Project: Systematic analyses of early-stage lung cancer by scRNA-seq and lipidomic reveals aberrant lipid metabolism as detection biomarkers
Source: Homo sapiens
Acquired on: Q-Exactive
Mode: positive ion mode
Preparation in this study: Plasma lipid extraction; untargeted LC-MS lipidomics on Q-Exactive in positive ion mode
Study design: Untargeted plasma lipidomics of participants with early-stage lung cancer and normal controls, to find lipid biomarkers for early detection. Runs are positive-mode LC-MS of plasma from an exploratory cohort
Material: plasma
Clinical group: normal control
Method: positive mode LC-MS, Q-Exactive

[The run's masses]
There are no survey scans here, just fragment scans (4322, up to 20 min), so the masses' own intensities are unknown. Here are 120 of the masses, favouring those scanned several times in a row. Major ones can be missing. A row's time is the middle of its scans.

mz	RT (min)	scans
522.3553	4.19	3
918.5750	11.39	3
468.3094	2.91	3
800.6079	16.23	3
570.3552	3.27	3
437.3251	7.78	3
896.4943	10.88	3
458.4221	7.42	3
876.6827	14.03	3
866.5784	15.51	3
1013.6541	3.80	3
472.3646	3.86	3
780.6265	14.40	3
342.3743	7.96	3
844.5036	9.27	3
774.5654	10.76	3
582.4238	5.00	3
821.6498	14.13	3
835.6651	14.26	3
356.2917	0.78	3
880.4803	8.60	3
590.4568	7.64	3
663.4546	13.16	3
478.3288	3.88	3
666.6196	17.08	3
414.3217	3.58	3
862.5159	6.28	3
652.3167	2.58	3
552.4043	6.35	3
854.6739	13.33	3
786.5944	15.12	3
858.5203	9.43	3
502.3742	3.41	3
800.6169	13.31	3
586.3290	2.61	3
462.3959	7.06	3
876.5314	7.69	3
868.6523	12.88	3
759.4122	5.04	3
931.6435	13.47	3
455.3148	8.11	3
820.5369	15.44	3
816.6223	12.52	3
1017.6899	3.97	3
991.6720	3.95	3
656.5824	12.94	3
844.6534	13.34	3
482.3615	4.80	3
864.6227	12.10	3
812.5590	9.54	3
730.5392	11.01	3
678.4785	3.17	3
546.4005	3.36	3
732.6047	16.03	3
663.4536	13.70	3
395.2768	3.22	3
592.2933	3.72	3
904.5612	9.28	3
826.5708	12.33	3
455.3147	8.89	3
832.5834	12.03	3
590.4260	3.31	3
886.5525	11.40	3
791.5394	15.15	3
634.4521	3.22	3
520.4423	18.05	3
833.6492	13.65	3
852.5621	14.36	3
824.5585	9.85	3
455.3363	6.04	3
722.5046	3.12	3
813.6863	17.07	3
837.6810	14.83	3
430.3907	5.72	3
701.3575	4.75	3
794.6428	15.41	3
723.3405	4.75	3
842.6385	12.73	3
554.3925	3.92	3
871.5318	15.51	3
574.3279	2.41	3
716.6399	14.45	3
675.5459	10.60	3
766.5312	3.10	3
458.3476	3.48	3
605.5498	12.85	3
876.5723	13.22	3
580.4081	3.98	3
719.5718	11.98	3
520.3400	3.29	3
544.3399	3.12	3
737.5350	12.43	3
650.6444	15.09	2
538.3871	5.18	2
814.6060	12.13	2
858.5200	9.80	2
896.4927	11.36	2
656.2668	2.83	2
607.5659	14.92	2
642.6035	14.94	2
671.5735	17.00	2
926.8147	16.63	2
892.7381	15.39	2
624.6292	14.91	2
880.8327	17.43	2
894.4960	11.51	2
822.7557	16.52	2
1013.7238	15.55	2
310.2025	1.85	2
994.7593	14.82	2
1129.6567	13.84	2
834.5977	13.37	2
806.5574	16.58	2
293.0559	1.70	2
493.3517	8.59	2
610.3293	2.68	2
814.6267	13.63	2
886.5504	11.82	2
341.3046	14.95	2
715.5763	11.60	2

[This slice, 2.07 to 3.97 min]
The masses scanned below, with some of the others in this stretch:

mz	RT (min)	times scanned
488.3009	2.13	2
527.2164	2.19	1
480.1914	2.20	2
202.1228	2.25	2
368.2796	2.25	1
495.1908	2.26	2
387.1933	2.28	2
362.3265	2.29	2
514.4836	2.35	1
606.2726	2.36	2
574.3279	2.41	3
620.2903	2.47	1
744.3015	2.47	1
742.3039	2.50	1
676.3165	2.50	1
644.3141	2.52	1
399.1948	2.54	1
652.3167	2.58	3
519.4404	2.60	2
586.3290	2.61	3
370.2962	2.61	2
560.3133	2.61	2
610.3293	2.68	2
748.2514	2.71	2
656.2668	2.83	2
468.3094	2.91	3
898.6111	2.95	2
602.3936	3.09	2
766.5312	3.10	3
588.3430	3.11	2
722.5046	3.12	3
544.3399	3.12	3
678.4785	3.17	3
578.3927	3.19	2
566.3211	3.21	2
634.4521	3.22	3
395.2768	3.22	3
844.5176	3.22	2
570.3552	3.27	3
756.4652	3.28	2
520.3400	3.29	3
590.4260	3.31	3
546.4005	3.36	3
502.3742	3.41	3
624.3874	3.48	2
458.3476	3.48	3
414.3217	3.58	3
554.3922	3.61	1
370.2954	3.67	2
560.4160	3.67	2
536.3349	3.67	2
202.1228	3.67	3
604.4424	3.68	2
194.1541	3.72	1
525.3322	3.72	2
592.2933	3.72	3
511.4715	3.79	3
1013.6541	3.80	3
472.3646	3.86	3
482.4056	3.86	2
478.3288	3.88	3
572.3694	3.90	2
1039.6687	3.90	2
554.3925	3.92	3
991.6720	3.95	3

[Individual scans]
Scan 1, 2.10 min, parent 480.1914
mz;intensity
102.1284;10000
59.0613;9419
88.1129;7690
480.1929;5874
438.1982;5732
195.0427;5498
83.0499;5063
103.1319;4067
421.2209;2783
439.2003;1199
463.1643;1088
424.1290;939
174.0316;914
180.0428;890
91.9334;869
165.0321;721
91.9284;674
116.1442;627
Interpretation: Ranked ion formulas (unconfirmed): C29H26N3O4+ 0.36. By mass alone: 116.1442 C7H18N+, 102.1284 C6H16N+, 88.1129 C5H14N+, 59.0613 C2H7N2+.

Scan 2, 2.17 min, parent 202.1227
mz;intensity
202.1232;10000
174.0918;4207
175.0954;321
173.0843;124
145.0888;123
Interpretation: [M+H]+ of C13H15NO; best candidate, uncertain: 6-ethoxy-2,4-dimethylquinoline, CCOc1ccc2nc(C)cc(C)c2c1. (p = 0.66).
Possible structures for C13H15NO [M+H]+ (probability): 6-ethoxy-2,4-dimethylquinoline, CCOc1ccc2nc(C)cc(C)c2c1: 66% | other: 34%

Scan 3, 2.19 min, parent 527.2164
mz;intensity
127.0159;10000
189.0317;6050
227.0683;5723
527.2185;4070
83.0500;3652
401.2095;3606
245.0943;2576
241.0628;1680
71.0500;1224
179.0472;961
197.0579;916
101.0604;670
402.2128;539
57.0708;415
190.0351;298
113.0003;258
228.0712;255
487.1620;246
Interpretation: Fragment formulas: 189.0317 C7H10O4P+, 127.0159 C2H8O4P+. C22H41O10P2+; most likely C22H40O10P2 as [M+H]+. No structure assigned. (p = 0.91).
Possible structures for C22H40O10P2 [M+H]+ (probability): COP(=O)(OC)OCC(CO)(CO)COP(=O)(OC)Oc1ccc(C(C)(C)C)cc1C(C)(C)C (in silico): 13% | COP(=O)(OC)OCC(CO)(CO)COP(=O)(OC)Oc1c(C(C)(C)C)cccc1C(C)(C)C (in silico): 4% | other: 83%

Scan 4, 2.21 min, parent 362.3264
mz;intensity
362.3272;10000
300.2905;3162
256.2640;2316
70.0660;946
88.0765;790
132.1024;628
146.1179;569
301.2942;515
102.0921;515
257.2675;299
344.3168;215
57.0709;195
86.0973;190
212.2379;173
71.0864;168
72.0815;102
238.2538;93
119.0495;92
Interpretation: Assigned ions: 300.2905 C18H38NO2+, 256.2640 C16H34NO+, 88.0765 C4H10NO+, 70.0660 C4H8N+. Ion formula C20H44NO4+; adduct and structure open. (p = 1.00) Likely class: Organonitrogen compounds.

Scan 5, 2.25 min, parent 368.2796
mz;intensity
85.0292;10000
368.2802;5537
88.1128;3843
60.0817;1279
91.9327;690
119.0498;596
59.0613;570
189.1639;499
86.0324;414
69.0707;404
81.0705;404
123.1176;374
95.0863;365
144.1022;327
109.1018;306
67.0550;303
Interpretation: Assigned ions: 88.1128 C5H14N+, 85.0292 C4H5O2+, 60.0817 C3H10N+. Ion formula C21H38NO4+; adduct and structure open. (p = 0.99) Likely class: Fatty Acyls.

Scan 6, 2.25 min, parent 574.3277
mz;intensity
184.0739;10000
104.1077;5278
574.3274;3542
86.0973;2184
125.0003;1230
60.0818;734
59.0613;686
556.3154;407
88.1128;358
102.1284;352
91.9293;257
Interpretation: Ion formula probably C26H54ClNO8P+. A better scan would help confirm this. (p = 0.83).
Possible structures for C26H54ClNO8P [M]+ (probability): CCCCCCCCC(O)C(Cl)CCCCCCCC(=O)OC(CO)CO[P+]([O-])(O)OCC[N+](C)(C)C: 10% | other: 90%

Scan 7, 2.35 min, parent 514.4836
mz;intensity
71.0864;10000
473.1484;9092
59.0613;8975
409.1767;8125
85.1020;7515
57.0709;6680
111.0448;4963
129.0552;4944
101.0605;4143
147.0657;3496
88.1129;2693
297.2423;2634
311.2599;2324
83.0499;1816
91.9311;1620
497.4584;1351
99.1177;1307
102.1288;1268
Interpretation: Fragments: 111.0448 C6H7O2+, 85.1020 C6H13+, 71.0864 C5H11+, 57.0709 C4H9+. Ion formula C31H64NO4+; adduct and structure open. (p = 0.98) Likely class: Fatty Acyls.

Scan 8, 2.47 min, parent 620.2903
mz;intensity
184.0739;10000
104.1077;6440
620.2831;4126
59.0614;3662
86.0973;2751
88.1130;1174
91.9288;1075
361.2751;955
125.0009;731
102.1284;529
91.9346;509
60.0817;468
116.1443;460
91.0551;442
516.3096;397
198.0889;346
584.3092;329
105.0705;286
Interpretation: By mass alone: 104.1077 C5H14NO+, 102.1284 C6H16N+, 88.1130 C5H14N+, 86.0973 C5H12N+, 59.0614 C2H7N2+.

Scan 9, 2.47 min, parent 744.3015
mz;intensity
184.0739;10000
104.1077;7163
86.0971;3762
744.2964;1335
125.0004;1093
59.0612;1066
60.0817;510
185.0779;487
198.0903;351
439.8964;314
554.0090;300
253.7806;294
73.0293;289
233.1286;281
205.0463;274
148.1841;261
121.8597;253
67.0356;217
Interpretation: By mass alone: 104.1077 C5H14NO+, 86.0971 C5H12N+, 60.0817 C3H10N+, 59.0612 C2H7N2+.

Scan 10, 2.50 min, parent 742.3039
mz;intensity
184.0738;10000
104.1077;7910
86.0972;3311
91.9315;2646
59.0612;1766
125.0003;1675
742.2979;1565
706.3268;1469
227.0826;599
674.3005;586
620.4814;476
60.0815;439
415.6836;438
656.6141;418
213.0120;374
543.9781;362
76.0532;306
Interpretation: Mass differences fit HCl to 706.3268. By mass alone: 104.1077 C5H14NO+, 86.0972 C5H12N+, 59.0612 C2H7N2+.

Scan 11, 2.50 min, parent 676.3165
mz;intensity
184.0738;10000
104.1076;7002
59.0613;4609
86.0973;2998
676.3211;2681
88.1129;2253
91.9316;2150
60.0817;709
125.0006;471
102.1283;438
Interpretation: By mass alone: 104.1076 C5H14NO+, 88.1129 C5H14N+, 86.0973 C5H12N+, 60.0817 C3H10N+, 59.0613 C2H7N2+.

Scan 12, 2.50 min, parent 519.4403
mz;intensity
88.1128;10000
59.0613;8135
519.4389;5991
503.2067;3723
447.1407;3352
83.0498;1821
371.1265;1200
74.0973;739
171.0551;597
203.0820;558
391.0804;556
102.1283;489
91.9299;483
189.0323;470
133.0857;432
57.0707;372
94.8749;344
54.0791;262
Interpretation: Ion formula C31H60NaO4+; adduct and structure open. This ion alone may not settle the call. Some main peaks are unassigned, so the spectrum may be mixed.

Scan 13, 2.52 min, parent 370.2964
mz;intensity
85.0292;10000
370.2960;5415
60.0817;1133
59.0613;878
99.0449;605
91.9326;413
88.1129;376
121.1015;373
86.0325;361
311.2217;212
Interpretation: Assigned ions: 99.0449 C5H7O2+, 85.0292 C4H5O2+, 60.0817 C3H10N+. Level 3: CAR 14:1 | C21H39NO4 | [M+H]+.

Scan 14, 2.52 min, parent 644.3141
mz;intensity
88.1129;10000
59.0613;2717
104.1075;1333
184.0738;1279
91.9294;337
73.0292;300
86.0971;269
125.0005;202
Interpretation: By mass alone: 104.1075 C5H14NO+, 88.1129 C5H14N+, 59.0613 C2H7N2+.

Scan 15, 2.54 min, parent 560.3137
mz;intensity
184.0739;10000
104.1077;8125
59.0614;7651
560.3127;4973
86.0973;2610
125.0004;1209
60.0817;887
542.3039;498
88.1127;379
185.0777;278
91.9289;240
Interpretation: By mass alone: 104.1077 C5H14NO+, 86.0973 C5H12N+, 60.0817 C3H10N+, 59.0614 C2H7N2+.

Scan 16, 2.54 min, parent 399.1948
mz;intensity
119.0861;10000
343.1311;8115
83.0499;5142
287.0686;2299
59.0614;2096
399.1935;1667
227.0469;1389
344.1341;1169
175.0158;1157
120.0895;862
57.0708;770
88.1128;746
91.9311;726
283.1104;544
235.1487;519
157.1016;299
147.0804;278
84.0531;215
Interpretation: By mass alone: 119.0861 C9H11+, 88.1128 C5H14N+, 59.0614 C2H7N2+, 57.0708 C4H9+.

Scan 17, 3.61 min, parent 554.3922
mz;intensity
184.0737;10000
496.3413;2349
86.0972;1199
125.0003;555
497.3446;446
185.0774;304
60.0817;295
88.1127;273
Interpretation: Assigned ions: 496.3413 C24H51NO7P+, 86.0972 C5H12N+. C26H57N3O7P+; most likely C26H53N2O7P as [M+NH4]+. No structure assigned. (p = 0.71)

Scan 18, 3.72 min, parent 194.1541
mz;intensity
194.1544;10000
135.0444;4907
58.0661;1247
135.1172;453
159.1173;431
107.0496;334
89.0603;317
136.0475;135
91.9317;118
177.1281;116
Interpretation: Fragments: 159.1173 C12H15+, 135.1172 C10H15+, 58.0661 C3H8N+. C12H20NO+; most likely C12H19NO as [M+H]+. No structure assigned.

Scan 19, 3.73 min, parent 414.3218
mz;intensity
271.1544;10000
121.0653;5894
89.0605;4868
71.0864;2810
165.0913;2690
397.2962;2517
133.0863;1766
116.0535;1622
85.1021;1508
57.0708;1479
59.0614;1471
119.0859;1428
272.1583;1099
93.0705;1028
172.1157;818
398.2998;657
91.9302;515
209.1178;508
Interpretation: Assigned ions: 271.1544 C14H23O5+, 165.0913 C10H13O2+, 121.0653 C8H9O+, 71.0864 C5H11+. C23H44NO5+; most likely C23H40O5 as [M+NH4]+. No structure assigned. (p = 0.96)

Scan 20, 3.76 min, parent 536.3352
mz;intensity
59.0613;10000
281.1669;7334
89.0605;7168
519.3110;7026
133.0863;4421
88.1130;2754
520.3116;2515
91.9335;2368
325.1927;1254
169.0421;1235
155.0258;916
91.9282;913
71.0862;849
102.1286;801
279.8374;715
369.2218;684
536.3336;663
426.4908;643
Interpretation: Ion formula probably C24H52NNaO8P+. This ion alone may not settle the call. (p = 0.69)

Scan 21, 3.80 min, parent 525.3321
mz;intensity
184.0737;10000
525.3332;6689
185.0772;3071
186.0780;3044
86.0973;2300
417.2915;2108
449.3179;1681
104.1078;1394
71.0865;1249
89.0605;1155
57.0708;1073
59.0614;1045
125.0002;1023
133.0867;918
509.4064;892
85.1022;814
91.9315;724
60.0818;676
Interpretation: By mass alone: 104.1078 C5H14NO+, 89.0605 C4H9O2+, 86.0973 C5H12N+, 71.0865 C5H11+, 57.0708 C4H9+.

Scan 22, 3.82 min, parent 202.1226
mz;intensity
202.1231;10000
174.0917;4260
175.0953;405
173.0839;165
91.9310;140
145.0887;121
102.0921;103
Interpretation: [M+H]+ of C13H15NO; best candidate, uncertain: 6-ethoxy-2,4-dimethylquinoline, CCOc1ccc2nc(C)cc(C)c2c1. (p = 0.66).
Possible structures for C13H15NO [M+H]+ (probability): 6-ethoxy-2,4-dimethylquinoline, CCOc1ccc2nc(C)cc(C)c2c1: 66% | other: 34%

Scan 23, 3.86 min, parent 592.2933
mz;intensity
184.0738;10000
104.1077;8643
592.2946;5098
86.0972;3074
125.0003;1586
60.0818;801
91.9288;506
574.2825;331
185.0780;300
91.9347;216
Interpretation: Ranked ion formulas (unconfirmed): C25H47NNaO13+ 0.14. By mass alone: 104.1077 C5H14NO+, 86.0972 C5H12N+, 60.0818 C3H10N+.

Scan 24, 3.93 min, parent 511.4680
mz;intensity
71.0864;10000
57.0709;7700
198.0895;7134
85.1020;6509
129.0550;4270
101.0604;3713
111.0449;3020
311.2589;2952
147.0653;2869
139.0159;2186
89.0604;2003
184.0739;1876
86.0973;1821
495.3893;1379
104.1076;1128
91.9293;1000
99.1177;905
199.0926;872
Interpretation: By mass alone: 89.0604 C4H9O2+, 86.0973 C5H12N+, 85.1020 C6H13+, 71.0864 C5H11+, 57.0709 C4H9+.

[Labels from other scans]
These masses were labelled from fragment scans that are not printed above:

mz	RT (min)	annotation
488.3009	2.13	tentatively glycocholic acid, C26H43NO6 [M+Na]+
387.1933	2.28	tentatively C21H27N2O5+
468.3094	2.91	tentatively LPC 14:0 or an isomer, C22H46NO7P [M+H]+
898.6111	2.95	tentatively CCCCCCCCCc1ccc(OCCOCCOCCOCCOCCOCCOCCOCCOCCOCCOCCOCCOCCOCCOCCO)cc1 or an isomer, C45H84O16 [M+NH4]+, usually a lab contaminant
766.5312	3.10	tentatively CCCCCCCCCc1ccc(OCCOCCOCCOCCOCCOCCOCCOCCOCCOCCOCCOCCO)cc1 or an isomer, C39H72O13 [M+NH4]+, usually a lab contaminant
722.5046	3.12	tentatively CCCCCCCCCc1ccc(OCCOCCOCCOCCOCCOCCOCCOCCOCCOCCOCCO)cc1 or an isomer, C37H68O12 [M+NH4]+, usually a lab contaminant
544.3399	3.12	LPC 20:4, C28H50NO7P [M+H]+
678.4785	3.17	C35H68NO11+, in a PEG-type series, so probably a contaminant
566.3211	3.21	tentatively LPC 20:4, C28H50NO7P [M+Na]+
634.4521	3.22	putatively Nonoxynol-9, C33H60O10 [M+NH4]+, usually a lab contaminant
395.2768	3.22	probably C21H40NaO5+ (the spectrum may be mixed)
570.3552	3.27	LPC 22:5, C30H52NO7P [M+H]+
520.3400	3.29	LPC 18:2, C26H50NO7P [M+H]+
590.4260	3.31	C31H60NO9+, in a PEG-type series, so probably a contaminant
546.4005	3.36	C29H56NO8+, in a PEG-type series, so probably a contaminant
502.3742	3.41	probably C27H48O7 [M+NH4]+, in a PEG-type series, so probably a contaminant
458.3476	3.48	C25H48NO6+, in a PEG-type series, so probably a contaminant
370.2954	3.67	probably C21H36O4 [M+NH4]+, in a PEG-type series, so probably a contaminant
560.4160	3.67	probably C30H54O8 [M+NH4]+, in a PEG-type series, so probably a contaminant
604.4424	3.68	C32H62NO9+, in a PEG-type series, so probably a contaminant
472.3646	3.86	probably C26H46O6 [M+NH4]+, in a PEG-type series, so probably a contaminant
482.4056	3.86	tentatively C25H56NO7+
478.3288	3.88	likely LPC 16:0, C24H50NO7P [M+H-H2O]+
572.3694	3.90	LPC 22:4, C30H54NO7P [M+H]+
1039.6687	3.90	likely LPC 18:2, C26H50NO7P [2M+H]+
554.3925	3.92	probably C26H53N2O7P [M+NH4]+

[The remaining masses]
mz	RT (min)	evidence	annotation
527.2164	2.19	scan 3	probably C22H40O10P2 [M+H]+
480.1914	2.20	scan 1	unknown
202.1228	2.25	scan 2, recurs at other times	tentatively 6-ethoxy-2,4-dimethylquinoline, C13H15NO [M+H]+ (perhaps background, or a peak's tail)
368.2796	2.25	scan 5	C21H38NO4+
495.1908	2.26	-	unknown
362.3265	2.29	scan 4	C20H44NO4+
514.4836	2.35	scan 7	C31H64NO4+
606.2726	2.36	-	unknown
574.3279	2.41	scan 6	tentatively C26H54ClNO8P+
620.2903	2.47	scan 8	unknown
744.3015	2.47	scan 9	unknown
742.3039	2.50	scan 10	unknown
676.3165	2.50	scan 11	unknown
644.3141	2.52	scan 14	unknown
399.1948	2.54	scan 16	unknown
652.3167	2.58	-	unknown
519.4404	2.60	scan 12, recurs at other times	probably C31H60NaO4+ (the spectrum may be mixed) (perhaps background, or a peak's tail)
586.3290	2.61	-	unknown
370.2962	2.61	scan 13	CAR 14:1, C21H39NO4 [M+H]+
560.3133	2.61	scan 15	unknown
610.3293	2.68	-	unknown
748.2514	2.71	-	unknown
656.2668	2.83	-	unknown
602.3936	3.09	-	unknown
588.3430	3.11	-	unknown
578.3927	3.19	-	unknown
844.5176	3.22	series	probably a PEG-type polymer or detergent, in a series with steps of C2H4O
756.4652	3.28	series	probably a PEG-type polymer or detergent, in a series with steps of C2H4O
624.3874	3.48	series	probably a PEG-type polymer or detergent, in a series with steps of C2H4O
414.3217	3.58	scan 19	probably C23H40O5 [M+NH4]+, in a PEG-type series, so probably a contaminant
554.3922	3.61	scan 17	probably C26H53N2O7P [M+NH4]+
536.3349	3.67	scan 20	tentatively C24H52NNaO8P+, in a PEG-type series, so probably a contaminant
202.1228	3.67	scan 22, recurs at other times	tentatively 6-ethoxy-2,4-dimethylquinoline, C13H15NO [M+H]+ (perhaps background, or a peak's tail)
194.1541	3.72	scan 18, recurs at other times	probably C12H19NO [M+H]+ (perhaps background, or a peak's tail)
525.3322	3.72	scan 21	unknown
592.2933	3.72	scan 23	unknown
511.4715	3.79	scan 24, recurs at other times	unknown (perhaps background, or a peak's tail)
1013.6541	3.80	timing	probably [2M+Na]+ of the molecule that gives 478.3288 (likely LPC 16:0)
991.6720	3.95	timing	probably [2M+H]+ of the molecule that gives 478.3288 (likely LPC 16:0)

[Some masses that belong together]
- At 3.88 min, 3 masses probably come from one molecule, likely LPC 16:0 (C24H50NO7P): 478.3288 [M+H-H2O]+, 991.6720 [2M+H]+ and 1013.6541 [2M+Na]+.